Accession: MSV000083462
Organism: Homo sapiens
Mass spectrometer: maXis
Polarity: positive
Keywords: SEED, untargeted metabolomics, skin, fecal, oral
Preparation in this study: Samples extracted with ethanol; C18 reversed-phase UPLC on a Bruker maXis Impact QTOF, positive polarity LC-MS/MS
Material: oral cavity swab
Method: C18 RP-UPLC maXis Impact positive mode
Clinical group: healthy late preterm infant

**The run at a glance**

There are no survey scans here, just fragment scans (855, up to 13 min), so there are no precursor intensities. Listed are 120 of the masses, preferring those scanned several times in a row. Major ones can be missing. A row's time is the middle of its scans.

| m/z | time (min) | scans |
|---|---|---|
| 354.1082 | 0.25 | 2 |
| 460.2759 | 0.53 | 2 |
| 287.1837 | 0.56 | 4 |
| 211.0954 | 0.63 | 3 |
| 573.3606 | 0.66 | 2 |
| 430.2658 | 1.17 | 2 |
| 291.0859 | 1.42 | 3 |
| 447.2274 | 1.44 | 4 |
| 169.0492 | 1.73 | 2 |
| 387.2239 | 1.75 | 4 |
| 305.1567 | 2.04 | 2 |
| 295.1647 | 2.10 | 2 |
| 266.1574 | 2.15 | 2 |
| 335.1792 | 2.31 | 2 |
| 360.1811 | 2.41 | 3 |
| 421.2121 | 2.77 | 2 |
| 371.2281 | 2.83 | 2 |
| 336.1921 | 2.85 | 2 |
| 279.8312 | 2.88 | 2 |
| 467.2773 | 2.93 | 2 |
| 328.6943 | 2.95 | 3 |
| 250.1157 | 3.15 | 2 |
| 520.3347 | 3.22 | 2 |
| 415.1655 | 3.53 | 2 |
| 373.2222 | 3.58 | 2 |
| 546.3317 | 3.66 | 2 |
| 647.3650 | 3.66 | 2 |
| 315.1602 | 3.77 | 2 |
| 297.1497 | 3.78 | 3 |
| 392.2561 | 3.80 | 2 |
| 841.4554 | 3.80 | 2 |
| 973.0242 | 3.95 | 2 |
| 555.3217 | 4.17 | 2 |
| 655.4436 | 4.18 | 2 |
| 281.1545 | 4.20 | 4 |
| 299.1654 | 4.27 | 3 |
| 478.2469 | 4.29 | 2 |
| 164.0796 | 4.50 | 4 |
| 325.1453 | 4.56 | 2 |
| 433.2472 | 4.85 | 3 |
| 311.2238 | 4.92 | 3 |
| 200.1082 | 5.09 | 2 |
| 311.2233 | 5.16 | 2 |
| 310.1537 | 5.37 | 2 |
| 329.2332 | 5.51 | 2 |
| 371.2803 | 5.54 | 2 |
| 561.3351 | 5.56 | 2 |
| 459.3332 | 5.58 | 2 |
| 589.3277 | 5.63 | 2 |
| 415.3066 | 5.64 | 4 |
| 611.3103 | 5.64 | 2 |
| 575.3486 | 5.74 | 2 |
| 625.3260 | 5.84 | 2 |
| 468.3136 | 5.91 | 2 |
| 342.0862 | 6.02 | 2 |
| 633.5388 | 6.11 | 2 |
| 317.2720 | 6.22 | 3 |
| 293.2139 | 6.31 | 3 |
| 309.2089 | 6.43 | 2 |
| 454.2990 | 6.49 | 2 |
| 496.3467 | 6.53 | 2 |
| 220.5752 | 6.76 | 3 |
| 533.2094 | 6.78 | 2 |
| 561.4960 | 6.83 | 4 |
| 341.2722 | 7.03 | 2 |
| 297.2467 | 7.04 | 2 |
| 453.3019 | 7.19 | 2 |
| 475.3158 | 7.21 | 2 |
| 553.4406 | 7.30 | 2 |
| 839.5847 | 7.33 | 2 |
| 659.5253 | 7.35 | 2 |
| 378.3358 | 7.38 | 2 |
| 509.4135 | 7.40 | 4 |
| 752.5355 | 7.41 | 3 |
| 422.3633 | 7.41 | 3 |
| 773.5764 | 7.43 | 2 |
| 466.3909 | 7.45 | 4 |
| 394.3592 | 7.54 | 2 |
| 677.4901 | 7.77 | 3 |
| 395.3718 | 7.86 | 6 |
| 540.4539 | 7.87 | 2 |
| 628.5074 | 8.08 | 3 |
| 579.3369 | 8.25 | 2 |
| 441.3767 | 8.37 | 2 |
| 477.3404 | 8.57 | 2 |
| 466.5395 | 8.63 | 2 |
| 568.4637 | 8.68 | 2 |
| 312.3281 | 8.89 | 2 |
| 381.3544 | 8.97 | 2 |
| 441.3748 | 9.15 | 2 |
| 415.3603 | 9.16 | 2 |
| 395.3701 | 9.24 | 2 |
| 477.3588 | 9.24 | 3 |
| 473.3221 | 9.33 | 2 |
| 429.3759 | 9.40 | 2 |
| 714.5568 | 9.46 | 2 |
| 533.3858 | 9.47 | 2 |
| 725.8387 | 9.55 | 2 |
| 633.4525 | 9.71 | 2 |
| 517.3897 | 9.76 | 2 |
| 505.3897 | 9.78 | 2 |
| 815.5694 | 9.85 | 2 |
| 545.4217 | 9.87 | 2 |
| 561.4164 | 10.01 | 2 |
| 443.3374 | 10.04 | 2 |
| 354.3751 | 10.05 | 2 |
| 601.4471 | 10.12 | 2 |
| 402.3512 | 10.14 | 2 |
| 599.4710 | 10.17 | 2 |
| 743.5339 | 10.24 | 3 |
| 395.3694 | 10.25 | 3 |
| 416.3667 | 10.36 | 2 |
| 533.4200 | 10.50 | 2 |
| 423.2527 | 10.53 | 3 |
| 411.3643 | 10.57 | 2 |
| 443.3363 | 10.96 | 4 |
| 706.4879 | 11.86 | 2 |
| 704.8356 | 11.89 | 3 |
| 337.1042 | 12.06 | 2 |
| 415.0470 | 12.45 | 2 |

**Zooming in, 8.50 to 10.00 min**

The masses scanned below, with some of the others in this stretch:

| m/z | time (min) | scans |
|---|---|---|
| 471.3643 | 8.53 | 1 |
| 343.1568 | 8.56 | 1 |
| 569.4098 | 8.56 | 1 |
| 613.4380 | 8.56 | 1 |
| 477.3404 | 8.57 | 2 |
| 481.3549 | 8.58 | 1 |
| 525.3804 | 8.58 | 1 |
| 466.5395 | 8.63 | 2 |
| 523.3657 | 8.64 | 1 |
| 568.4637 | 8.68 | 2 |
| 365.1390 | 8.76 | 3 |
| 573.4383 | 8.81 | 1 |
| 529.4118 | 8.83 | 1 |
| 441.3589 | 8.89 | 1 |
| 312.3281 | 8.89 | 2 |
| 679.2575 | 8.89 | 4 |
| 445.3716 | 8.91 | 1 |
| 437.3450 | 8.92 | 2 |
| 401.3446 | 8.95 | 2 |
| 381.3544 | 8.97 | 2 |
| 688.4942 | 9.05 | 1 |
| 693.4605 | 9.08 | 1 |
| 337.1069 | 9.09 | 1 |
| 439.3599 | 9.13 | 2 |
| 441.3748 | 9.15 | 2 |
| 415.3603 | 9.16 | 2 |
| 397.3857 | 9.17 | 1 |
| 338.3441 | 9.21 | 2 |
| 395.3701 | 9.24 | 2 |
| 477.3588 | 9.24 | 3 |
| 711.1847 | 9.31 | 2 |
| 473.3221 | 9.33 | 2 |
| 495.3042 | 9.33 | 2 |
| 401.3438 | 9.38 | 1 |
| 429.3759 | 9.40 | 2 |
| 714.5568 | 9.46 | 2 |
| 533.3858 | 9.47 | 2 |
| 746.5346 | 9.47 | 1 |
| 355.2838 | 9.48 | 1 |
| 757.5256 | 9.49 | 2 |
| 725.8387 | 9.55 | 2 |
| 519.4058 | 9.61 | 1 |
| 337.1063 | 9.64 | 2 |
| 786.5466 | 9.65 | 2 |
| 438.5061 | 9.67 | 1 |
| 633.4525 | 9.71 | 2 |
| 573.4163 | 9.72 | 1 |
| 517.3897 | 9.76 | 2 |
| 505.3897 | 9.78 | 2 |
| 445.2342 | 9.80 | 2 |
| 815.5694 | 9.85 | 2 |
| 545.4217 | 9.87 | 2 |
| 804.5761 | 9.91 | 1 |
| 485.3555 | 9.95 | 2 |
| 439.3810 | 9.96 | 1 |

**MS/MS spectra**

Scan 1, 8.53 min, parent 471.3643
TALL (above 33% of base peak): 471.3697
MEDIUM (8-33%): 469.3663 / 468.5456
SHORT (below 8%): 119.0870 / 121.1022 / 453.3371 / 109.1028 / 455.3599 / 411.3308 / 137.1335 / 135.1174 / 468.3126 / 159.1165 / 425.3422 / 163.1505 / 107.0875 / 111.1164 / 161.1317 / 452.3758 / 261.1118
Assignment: Small ions: 137.1335 C10H17+, 121.1022 C9H13+, 111.1164 C8H15+, 109.1028 C8H13+, 107.0875 C8H11+.

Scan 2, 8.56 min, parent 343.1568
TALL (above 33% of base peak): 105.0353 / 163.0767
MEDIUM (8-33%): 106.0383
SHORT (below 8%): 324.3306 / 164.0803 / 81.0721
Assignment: Tentatively Di(propylene glycol) dibenzoate, CC(COCC(C)OC(=O)c1ccccc1)OC(=O)c1ccccc1 (C20H22O5, [M+H]+). Likely class: Benzene and substituted derivatives.
Peaks: 105.0353 C7H5O+; 163.0767 C10H11O2+ loss of C10H12O3
Candidates for C20H22O5 [M+H]+, with the chance of each: Di(propylene glycol) dibenzoate, CC(COCC(C)OC(=O)c1ccccc1)OC(=O)c1ccccc1 0.60; 2-(2-benzoyloxypropoxy)propyl benzoate, CC(COC(=O)c1ccccc1)OCC(C)OC(=O)c1ccccc1 0.11; 3-(3-benzoyloxypropoxy)propyl benzoate, O=C(OCCCOCCCOC(=O)c1ccccc1)c1ccccc1 0.10; 2-(1-benzoyloxypropan-2-yloxy)propyl benzoate, CC(COC(=O)c1ccccc1)OC(C)COC(=O)c1ccccc1 0.09; something else 0.10

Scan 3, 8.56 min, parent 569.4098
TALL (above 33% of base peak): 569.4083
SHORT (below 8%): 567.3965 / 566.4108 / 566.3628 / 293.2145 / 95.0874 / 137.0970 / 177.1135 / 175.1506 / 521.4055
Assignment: Tentative composition C30H58NaO8+. Another ion of the same compound would help confirm this.

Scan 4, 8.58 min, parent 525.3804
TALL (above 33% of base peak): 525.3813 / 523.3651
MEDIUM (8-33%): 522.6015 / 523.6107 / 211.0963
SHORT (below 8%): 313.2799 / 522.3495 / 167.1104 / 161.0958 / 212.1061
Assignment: The ion is C28H54NaO7+. A better scan would help confirm this.

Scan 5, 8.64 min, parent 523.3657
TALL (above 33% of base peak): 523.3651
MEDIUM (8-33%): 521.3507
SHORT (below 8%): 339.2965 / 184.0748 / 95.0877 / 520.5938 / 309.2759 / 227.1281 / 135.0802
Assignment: Tentative composition C28H52NaO7+. A better scan would help confirm this.

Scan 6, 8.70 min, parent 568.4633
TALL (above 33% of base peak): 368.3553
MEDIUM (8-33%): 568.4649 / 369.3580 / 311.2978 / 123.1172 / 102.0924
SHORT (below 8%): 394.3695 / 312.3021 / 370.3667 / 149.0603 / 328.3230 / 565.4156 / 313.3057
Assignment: Likely formula C33H61NO6 ([M+H]+, ion C33H62NO6+).
Peaks: 102.0924 C5H12NO+; 123.1172 C9H15+; 311.2978 C20H39O2+; 368.3553 C23H46NO2+; 394.3695 C25H48NO2+ loss of C8H14O4; 568.4649 C33H62NO6+ (precursor)
Candidates for C33H61NO6 [M+H]+, with the chance of each: CCCCCCCCCCCCCCCCCC(=O)OCCN1C(C)(C)CC(OC(=O)CCC(=O)O)CC1(C)C (in silico) 0.22; something else 0.78

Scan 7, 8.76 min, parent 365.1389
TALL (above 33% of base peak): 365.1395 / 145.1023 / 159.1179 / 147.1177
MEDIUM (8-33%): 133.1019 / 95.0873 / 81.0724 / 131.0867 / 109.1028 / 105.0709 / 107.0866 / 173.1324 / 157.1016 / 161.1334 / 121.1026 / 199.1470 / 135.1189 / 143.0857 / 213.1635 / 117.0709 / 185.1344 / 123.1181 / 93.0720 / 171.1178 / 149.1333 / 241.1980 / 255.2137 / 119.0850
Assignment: Tentative composition C22H21O5+.
Peaks: 93.0720 C7H9+; 95.0873 C7H11+; 105.0709 C8H9+; 107.0866 C8H11+; 109.1028 C8H13+; 117.0709 C9H9+; 119.0850 C9H11+; 121.1026 C9H13+; 131.0867 C10H11+; 133.1019 C10H13+; 135.1189 C10H15+; 143.0857 C11H11+; 145.1023 C11H13+; 147.1177 C11H15+; 157.1016 C12H13+; 159.1179 C12H15+; 171.1178 C13H15+ loss of C9H6O5; 185.1344 C14H17+ loss of C8H4O5; 365.1395 C22H21O5+ (precursor)

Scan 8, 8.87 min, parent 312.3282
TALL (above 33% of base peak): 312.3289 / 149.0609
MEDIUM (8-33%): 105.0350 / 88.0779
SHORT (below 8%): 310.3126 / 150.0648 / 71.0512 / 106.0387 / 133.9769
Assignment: The ion is C20H42NO+. A better scan would help confirm this.

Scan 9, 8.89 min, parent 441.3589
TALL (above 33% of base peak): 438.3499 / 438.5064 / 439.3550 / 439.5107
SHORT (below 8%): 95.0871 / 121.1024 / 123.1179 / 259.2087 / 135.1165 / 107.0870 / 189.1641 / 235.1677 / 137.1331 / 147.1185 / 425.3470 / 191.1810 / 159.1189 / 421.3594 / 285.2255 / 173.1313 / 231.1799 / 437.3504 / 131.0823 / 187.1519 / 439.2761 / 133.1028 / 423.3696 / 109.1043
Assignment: Small ions: 123.1179 C9H15+, 121.1024 C9H13+, 95.0871 C7H11+.

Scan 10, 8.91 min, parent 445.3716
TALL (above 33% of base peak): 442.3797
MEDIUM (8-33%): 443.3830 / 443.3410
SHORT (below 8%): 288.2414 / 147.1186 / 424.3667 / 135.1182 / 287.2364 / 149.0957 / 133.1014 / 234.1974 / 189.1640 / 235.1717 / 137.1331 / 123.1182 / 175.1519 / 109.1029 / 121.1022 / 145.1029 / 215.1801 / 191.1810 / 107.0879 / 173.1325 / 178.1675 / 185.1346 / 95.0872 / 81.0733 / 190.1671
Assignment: Tentative composition C29H49O3+. A better scan would help confirm this. Some main peaks are unassigned, so the spectrum may be mixed.

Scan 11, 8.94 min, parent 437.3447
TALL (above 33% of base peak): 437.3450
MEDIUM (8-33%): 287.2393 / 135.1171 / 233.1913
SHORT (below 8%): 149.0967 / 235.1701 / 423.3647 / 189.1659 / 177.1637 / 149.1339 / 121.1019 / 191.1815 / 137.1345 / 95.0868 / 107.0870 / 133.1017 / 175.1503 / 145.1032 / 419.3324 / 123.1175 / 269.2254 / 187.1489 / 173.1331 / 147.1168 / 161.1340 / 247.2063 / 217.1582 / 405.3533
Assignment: The ion is C30H45O2+. A better scan would help confirm this.
Peaks: 95.0868 C7H11+; 107.0870 C8H11+; 121.1019 C9H13+; 123.1175 C9H15+; 133.1017 C10H13+; 135.1171 C10H15+; 137.1345 C10H17+; 145.1032 C11H13+; 147.1168 C11H15+; 149.0967 C10H13O+; 149.1339 C11H17+; 161.1340 C12H17+; 173.1331 C13H17+; 175.1503 C13H19+; 177.1637 C13H21+; 187.1489 C14H19+; 189.1659 C14H21+; 191.1815 C14H23+; 217.1582 C15H21O+; 233.1913 C16H25O+; 235.1701 C15H23O2+; 247.2063 C17H27O+ loss of C13H18O; 269.2254 C20H29+ loss of C10H16O2; 287.2393 C20H31O+ loss of C10H14O; 419.3324 C30H43O+ loss of H2O; 437.3450 C30H45O2+ (precursor)
Candidates for C30H44O2 [M+H]+, with the chance of each: CC1CCC2(C)CCC3(C)C(=CC(=O)C4C5(C)C=CC(=O)C(C)(C)C5CCC43C)C2C1C (in silico) 0.05; CC1(C)CCC2(C)CCC3(C)C(=CC(=O)C4C5(C)C=CC(=O)C(C)(C)C5CCC43C)C2C1 (in silico) 0.05; something else 0.90

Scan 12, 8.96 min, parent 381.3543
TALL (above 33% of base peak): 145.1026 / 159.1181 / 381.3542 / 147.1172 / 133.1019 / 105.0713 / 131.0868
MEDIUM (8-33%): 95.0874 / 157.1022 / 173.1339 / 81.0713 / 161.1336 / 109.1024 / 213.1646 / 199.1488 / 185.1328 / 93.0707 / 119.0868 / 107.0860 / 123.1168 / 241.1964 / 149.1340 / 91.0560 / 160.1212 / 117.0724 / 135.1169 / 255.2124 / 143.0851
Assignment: Likely formula C28H48O2 ([M+H-2H2O]+, ion C28H45+).
Peaks: 81.0713 C6H9+; 91.0560 C7H7+; 93.0707 C7H9+; 95.0874 C7H11+; 105.0713 C8H9+; 107.0860 C8H11+; 109.1024 C8H13+; 119.0868 C9H11+; 123.1168 C9H15+; 131.0868 C10H11+; 133.1019 C10H13+; 135.1169 C10H15+; 143.0851 C11H11+; 145.1026 C11H13+; 147.1172 C11H15+; 149.1340 C11H17+; 157.1022 C12H13+; 159.1181 C12H15+; 161.1336 C12H17+; 173.1339 C13H17+; 185.1328 C14H17+ loss of C14H28; 199.1488 C15H19+ loss of C13H26; 213.1646 C16H21+ loss of C12H24; 241.1964 C18H25+ loss of C10H20; 255.2124 C19H27+ loss of C9H18; 381.3542 C28H45+ (precursor)

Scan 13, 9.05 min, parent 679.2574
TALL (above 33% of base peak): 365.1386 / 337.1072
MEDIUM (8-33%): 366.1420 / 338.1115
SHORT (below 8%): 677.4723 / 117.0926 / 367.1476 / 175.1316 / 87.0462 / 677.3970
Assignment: Ranked ion formulas (unconfirmed): C33H43O15+ 0.36; C31H44NaO15+ 0.14.

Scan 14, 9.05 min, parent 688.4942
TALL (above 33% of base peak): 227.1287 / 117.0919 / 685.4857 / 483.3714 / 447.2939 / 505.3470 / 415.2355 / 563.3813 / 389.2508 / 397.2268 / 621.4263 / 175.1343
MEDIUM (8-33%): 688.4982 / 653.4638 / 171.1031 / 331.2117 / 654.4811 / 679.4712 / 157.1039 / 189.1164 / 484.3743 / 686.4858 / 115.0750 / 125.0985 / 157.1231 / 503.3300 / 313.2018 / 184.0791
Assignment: Tentative composition C37H70NO10+. Another ion of the same compound would help confirm this.
Peaks: 115.0750 C6H11O2+; 117.0919 C6H13O2+; 157.1231 C9H17O2+; 171.1031 C9H15O3+; 175.1343 C9H19O3+; 227.1287 C12H19O4+; 313.2018 C17H29O5+; 331.2117 C17H31O6+; 389.2508 C20H37O7+; 415.2355 C21H35O8+; 447.2939 C23H43O8+; 483.3714 C28H51O6+; 563.3813 C29H55O10+ loss of C8H15N; 653.4638 C37H65O9+ loss of H2O + NH3; 688.4982 C37H70NO10+ (precursor)

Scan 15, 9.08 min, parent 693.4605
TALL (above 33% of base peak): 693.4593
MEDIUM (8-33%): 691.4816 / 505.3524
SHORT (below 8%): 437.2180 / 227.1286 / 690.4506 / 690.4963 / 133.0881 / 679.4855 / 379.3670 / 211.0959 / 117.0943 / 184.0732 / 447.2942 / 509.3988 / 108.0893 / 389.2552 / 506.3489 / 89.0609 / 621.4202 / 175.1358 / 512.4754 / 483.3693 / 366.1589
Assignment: Tentative composition C37H66NaO10+. A better scan would help confirm this.
Peaks: 437.2180 C21H34NaO8+; 693.4593 C37H66NaO10+ (precursor)

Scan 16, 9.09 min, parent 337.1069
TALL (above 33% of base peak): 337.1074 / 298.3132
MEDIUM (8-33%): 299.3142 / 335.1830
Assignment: Tentative composition C18H18NaO5+. A better scan would help confirm this.

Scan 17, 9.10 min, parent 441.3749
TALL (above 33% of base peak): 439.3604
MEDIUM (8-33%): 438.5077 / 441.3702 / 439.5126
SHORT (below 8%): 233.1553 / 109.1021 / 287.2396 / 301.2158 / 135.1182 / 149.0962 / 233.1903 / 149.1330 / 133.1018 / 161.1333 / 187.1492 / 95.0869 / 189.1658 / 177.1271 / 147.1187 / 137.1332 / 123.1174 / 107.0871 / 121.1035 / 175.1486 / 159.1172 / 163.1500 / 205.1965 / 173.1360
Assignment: Likely formula C30H48O2 ([M+H]+, ion C30H49O2+).

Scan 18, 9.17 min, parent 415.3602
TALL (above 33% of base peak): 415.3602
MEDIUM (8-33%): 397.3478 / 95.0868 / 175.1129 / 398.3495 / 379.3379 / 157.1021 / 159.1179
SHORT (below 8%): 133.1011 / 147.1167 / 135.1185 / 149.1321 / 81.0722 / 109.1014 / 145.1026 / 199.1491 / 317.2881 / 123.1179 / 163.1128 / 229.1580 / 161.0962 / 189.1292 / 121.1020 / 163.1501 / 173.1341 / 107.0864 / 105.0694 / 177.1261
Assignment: Likely formula C28H46O2 ([M+H]+, ion C28H47O2+). A better scan would help confirm this.
Peaks: 95.0868 C7H11+; 105.0694 C8H9+; 107.0864 C8H11+; 109.1014 C8H13+; 121.1020 C9H13+; 123.1179 C9H15+; 133.1011 C10H13+; 135.1185 C10H15+; 145.1026 C11H13+; 147.1167 C11H15+; 149.1321 C11H17+; 157.1021 C12H13+; 159.1179 C12H15+; 161.0962 C11H13O+; 163.1128 C11H15O+; 163.1501 C12H19+; 173.1341 C13H17+; 175.1129 C12H15O+; 177.1261 C12H17O+; 189.1292 C13H17O+; 199.1491 C15H19+; 229.1580 C16H21O+ loss of C12H26O; 317.2881 C22H37O+ loss of C6H10O; 379.3379 C28H43+ loss of 2 H2O; 397.3478 C28H45O+ loss of H2O; 415.3602 C28H47O2+ (precursor)
Candidates for C28H46O2 [M+H]+, with the chance of each: CC(C)C(C)CCC(C)C1CCC2C3C(C=O)=C4CC(O)CCC4(C)C3CCC12C 0.16; CCC(CCCC1CCC2C3C(=O)C=C4CC(O)CCC4(C)C3CCC12C)C(C)C 0.09; CC(CCCC(C)(C)C)C1CCC2C3C(=O)C=C4CC(O)CCC4(C)C3CCC12C 0.07; 7-Ketocampesterol, CC(C)C(C)CCC(C)C1CCC2C3C(=O)C=C4CC(O)CCC4(C)C3CCC12C 0.06; C=C1C(O)CC(=CC=C2CCCC3(C)C2CCC3C(C)CCCC(C)(C)C)CC1O 0.04; something else 0.58

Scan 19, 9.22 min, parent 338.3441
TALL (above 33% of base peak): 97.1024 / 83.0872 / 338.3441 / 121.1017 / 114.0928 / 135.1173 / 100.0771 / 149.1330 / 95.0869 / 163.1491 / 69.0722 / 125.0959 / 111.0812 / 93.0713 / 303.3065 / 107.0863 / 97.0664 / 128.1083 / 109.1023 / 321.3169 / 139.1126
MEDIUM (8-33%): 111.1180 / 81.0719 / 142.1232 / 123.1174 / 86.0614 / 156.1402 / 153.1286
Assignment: Tentatively the lipid FA 22:1 amide (C22H43NO, [M+H]+).
Peaks: 81.0719 C6H9+; 83.0872 C6H11+; 86.0614 C4H8NO+; 93.0713 C7H9+; 95.0869 C7H11+; 97.0664 C6H9O+; 97.1024 C7H13+; 100.0771 C5H10NO+; 107.0863 C8H11+; 109.1023 C8H13+; 111.0812 C7H11O+; 111.1180 C8H15+; 114.0928 C6H12NO+; 121.1017 C9H13+; 123.1174 C9H15+; 125.0959 C8H13O+; 128.1083 C7H14NO+; 135.1173 C10H15+; 139.1126 C9H15O+ loss of C13H29N; 142.1232 C8H16NO+ loss of C14H28; 149.1330 C11H17+; 153.1286 C10H17O+ loss of C12H27N; 156.1402 C9H18NO+ loss of C13H26; 163.1491 C12H19+; 303.3065 C22H39+ loss of H2O + NH3; 321.3169 C22H41O+ loss of NH3; 338.3441 C22H44NO+ (precursor)

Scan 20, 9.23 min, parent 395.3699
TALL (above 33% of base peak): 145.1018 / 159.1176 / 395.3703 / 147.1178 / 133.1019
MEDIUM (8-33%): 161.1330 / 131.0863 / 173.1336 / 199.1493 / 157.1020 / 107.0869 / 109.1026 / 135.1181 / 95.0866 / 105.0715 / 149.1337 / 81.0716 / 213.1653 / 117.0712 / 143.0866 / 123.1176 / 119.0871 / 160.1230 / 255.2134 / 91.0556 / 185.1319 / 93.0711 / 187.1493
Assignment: Tentative composition C29H47+. Likely class: Steroids and steroid derivatives.
Peaks: 81.0716 C6H9+; 91.0556 C7H7+; 93.0711 C7H9+; 95.0866 C7H11+; 105.0715 C8H9+; 107.0869 C8H11+; 109.1026 C8H13+; 117.0712 C9H9+; 119.0871 C9H11+; 123.1176 C9H15+; 131.0863 C10H11+; 133.1019 C10H13+; 135.1181 C10H15+; 143.0866 C11H11+; 145.1018 C11H13+; 147.1178 C11H15+; 149.1337 C11H17+; 157.1020 C12H13+; 159.1176 C12H15+; 161.1330 C12H17+; 173.1336 C13H17+; 185.1319 C14H17+; 187.1493 C14H19+; 199.1493 C15H19+ loss of C14H28; 213.1653 C16H21+ loss of C13H26; 255.2134 C19H27+ loss of C10H20; 395.3703 C29H47+ (precursor)
Candidates, with the chance of each: Ikshusterol, CCC(CCC(C)C1CCC2C3C(O)C=C4CC(O)CCC4(C)C3CCC12C)C(C)C as [M+H-2H2O]+ 0.19; Stigmast-4-ene-3,6-diol, CCC(CCC(C)C1CCC2C3CC(O)C4=CC(O)CCC4(C)C3CCC12C)C(C)C as [M+H-2H2O]+ 0.04; CCC(CCC(C)C1CCC2C3C=CC4=CC=CCC4(C)C3CCC12C)C(C)C as [M+H]+ 0.04; something else 0.73

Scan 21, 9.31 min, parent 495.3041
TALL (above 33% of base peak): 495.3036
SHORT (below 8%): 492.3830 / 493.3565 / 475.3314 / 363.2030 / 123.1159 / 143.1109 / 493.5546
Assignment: The ion is C29H45NaO3P+. Another ion of the same compound would help confirm this.

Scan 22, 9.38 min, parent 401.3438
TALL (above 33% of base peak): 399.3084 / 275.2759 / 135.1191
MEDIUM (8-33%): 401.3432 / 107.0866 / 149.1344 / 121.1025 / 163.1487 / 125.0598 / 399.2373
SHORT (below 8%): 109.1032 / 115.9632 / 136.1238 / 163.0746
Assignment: Small ions: 149.1344 C11H17+, 121.1025 C9H13+, 109.1032 C8H13+, 107.0866 C8H11+.

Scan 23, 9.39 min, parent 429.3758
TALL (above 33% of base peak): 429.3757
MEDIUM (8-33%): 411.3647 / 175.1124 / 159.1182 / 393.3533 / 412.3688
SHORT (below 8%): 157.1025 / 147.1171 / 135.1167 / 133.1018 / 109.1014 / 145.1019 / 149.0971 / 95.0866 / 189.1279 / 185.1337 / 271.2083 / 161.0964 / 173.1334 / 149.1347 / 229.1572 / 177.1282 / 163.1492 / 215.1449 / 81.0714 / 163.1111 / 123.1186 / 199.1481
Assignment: [M+H]+ of C29H48O2; a weak lead is CCC(CCC(C)C1CCC2C3C(=O)C=C4CC(O)CCC4(C)C3CCC12C)C(C)C or something close to it. Likely class: Steroids and steroid derivatives.
Peaks: 81.0714 C6H9+; 95.0866 C7H11+; 109.1014 C8H13+; 123.1186 C9H15+; 133.1018 C10H13+; 135.1167 C10H15+; 145.1019 C11H13+; 147.1171 C11H15+; 149.0971 C10H13O+; 149.1347 C11H17+; 157.1025 C12H13+; 159.1182 C12H15+; 161.0964 C11H13O+; 163.1111 C11H15O+; 163.1492 C12H19+; 173.1334 C13H17+; 175.1124 C12H15O+; 177.1282 C12H17O+; 185.1337 C14H17+; 189.1279 C13H17O+; 199.1481 C15H19+; 215.1449 C15H19O+; 229.1572 C16H21O+; 271.2083 C19H27O+ loss of C10H22O; 393.3533 C29H45+ loss of 2 H2O; 411.3647 C29H47O+ loss of H2O; 429.3757 C29H49O2+ (precursor)
Candidates for C29H48O2 [M+H]+, with the chance of each: CCC(CCC(C)C1CCC2C3C(=O)C=C4CC(O)CCC4(C)C3CCC12C)C(C)C 0.24; 6alpha-hydroxystigmast-4-en-3-one, CCC(CCC(C)C1CCC2C3CC(O)C4=CC(=O)CCC4(C)C3CCC12C)C(C)C 0.10; CCC(CCC(C)C1CCC2C3C(C=O)=C4CC(O)CCC4(C)C3CCC12C)C(C)C 0.05; something else 0.61

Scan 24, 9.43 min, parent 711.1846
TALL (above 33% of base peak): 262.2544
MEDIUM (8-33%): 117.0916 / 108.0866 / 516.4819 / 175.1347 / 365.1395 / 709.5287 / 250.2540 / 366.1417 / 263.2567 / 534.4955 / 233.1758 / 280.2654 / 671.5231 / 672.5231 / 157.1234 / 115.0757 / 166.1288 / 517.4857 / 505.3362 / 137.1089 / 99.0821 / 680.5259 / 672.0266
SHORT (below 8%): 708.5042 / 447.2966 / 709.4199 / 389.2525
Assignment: Small ions: 137.1089 C8H13N2+.

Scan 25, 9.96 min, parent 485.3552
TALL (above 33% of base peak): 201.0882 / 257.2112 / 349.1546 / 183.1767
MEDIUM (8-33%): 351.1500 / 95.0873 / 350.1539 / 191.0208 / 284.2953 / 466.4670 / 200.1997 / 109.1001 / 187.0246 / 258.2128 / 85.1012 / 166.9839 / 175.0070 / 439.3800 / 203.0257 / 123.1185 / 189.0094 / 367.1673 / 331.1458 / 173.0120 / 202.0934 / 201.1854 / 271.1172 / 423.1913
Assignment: Small ions: 123.1185 C9H15+, 95.0873 C7H11+, 85.1012 C6H13+.

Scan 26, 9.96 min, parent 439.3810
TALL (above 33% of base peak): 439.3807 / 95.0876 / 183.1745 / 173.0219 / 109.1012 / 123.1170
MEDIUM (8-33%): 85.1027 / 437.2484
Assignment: Small ions: 95.0876 C7H11+, 85.1027 C6H13+.

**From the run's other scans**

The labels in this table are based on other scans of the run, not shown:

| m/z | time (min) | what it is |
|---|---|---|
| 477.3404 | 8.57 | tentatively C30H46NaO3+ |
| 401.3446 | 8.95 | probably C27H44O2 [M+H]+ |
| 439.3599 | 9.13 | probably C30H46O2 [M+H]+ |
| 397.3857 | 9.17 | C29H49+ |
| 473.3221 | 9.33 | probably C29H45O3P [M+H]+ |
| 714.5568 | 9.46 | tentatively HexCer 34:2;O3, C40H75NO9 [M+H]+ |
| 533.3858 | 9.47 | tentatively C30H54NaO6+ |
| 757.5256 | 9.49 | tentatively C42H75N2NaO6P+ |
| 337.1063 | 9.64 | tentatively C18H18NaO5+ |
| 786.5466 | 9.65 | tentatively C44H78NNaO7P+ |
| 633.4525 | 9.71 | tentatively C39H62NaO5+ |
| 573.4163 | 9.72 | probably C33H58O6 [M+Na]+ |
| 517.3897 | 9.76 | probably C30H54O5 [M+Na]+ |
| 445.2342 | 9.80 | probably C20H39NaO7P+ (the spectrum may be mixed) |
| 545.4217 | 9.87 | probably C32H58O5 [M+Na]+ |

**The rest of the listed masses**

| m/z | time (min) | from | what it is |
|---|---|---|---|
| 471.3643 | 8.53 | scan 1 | not assigned |
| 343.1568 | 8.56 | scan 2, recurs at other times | tentatively Di(propylene glycol) dibenzoate, C20H22O5 [M+H]+, usually a lab contaminant (perhaps background, or a peak's tail) |
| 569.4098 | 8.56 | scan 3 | tentatively C30H58NaO8+ |
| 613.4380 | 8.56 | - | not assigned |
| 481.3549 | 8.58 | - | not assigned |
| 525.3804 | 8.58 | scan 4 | probably C28H54NaO7+ |
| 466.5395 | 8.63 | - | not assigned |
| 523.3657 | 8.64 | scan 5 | tentatively C28H52NaO7+ |
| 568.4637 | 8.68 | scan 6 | probably C33H61NO6 [M+H]+ |
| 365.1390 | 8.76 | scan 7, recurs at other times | tentatively C22H21O5+ (perhaps background, or a peak's tail) |
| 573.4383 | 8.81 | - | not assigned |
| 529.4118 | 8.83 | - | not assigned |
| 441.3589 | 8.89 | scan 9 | not assigned |
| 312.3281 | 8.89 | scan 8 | probably C20H42NO+ |
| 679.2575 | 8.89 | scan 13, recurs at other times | not assigned (perhaps background, or a peak's tail) |
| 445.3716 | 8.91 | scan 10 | tentatively C29H49O3+ (the spectrum may be mixed) |
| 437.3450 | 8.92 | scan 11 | probably C30H45O2+ |
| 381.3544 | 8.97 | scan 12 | probably C28H48O2 [M+H-2H2O]+ |
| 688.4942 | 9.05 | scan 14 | tentatively C37H70NO10+ |
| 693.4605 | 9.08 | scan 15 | tentatively C37H66NaO10+ |
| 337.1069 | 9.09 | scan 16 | tentatively C18H18NaO5+ |
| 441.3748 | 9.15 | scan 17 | probably C30H48O2 [M+H]+ |
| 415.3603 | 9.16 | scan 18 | probably C28H46O2 [M+H]+ |
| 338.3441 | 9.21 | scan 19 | tentatively FA 22:1 amide, C22H43NO [M+H]+, usually a lab contaminant |
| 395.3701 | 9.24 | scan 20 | tentatively C29H47+ |
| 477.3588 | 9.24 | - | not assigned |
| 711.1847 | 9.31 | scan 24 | not assigned |
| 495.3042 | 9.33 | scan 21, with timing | probably [M+Na]+ of the molecule that gives 473.3221 (C29H45O3P) |
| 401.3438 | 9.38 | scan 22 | not assigned |
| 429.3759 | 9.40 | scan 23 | tentatively CCC(CCC(C)C1CCC2C3C(=O)C=C4CC(O)CCC4(C)C3CCC12C)C(C)C or an isomer, C29H48O2 [M+H]+ |
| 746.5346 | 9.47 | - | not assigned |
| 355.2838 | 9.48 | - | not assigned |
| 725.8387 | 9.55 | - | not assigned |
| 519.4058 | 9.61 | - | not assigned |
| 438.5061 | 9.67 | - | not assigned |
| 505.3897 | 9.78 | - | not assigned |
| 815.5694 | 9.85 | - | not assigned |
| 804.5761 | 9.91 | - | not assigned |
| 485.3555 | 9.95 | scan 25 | not assigned |
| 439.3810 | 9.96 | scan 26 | not assigned |

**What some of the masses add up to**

- At 9.33 min, 2 masses probably come from one molecule, C29H45O3P: 473.3221 [M+H]+ and 495.3042 [M+Na]+.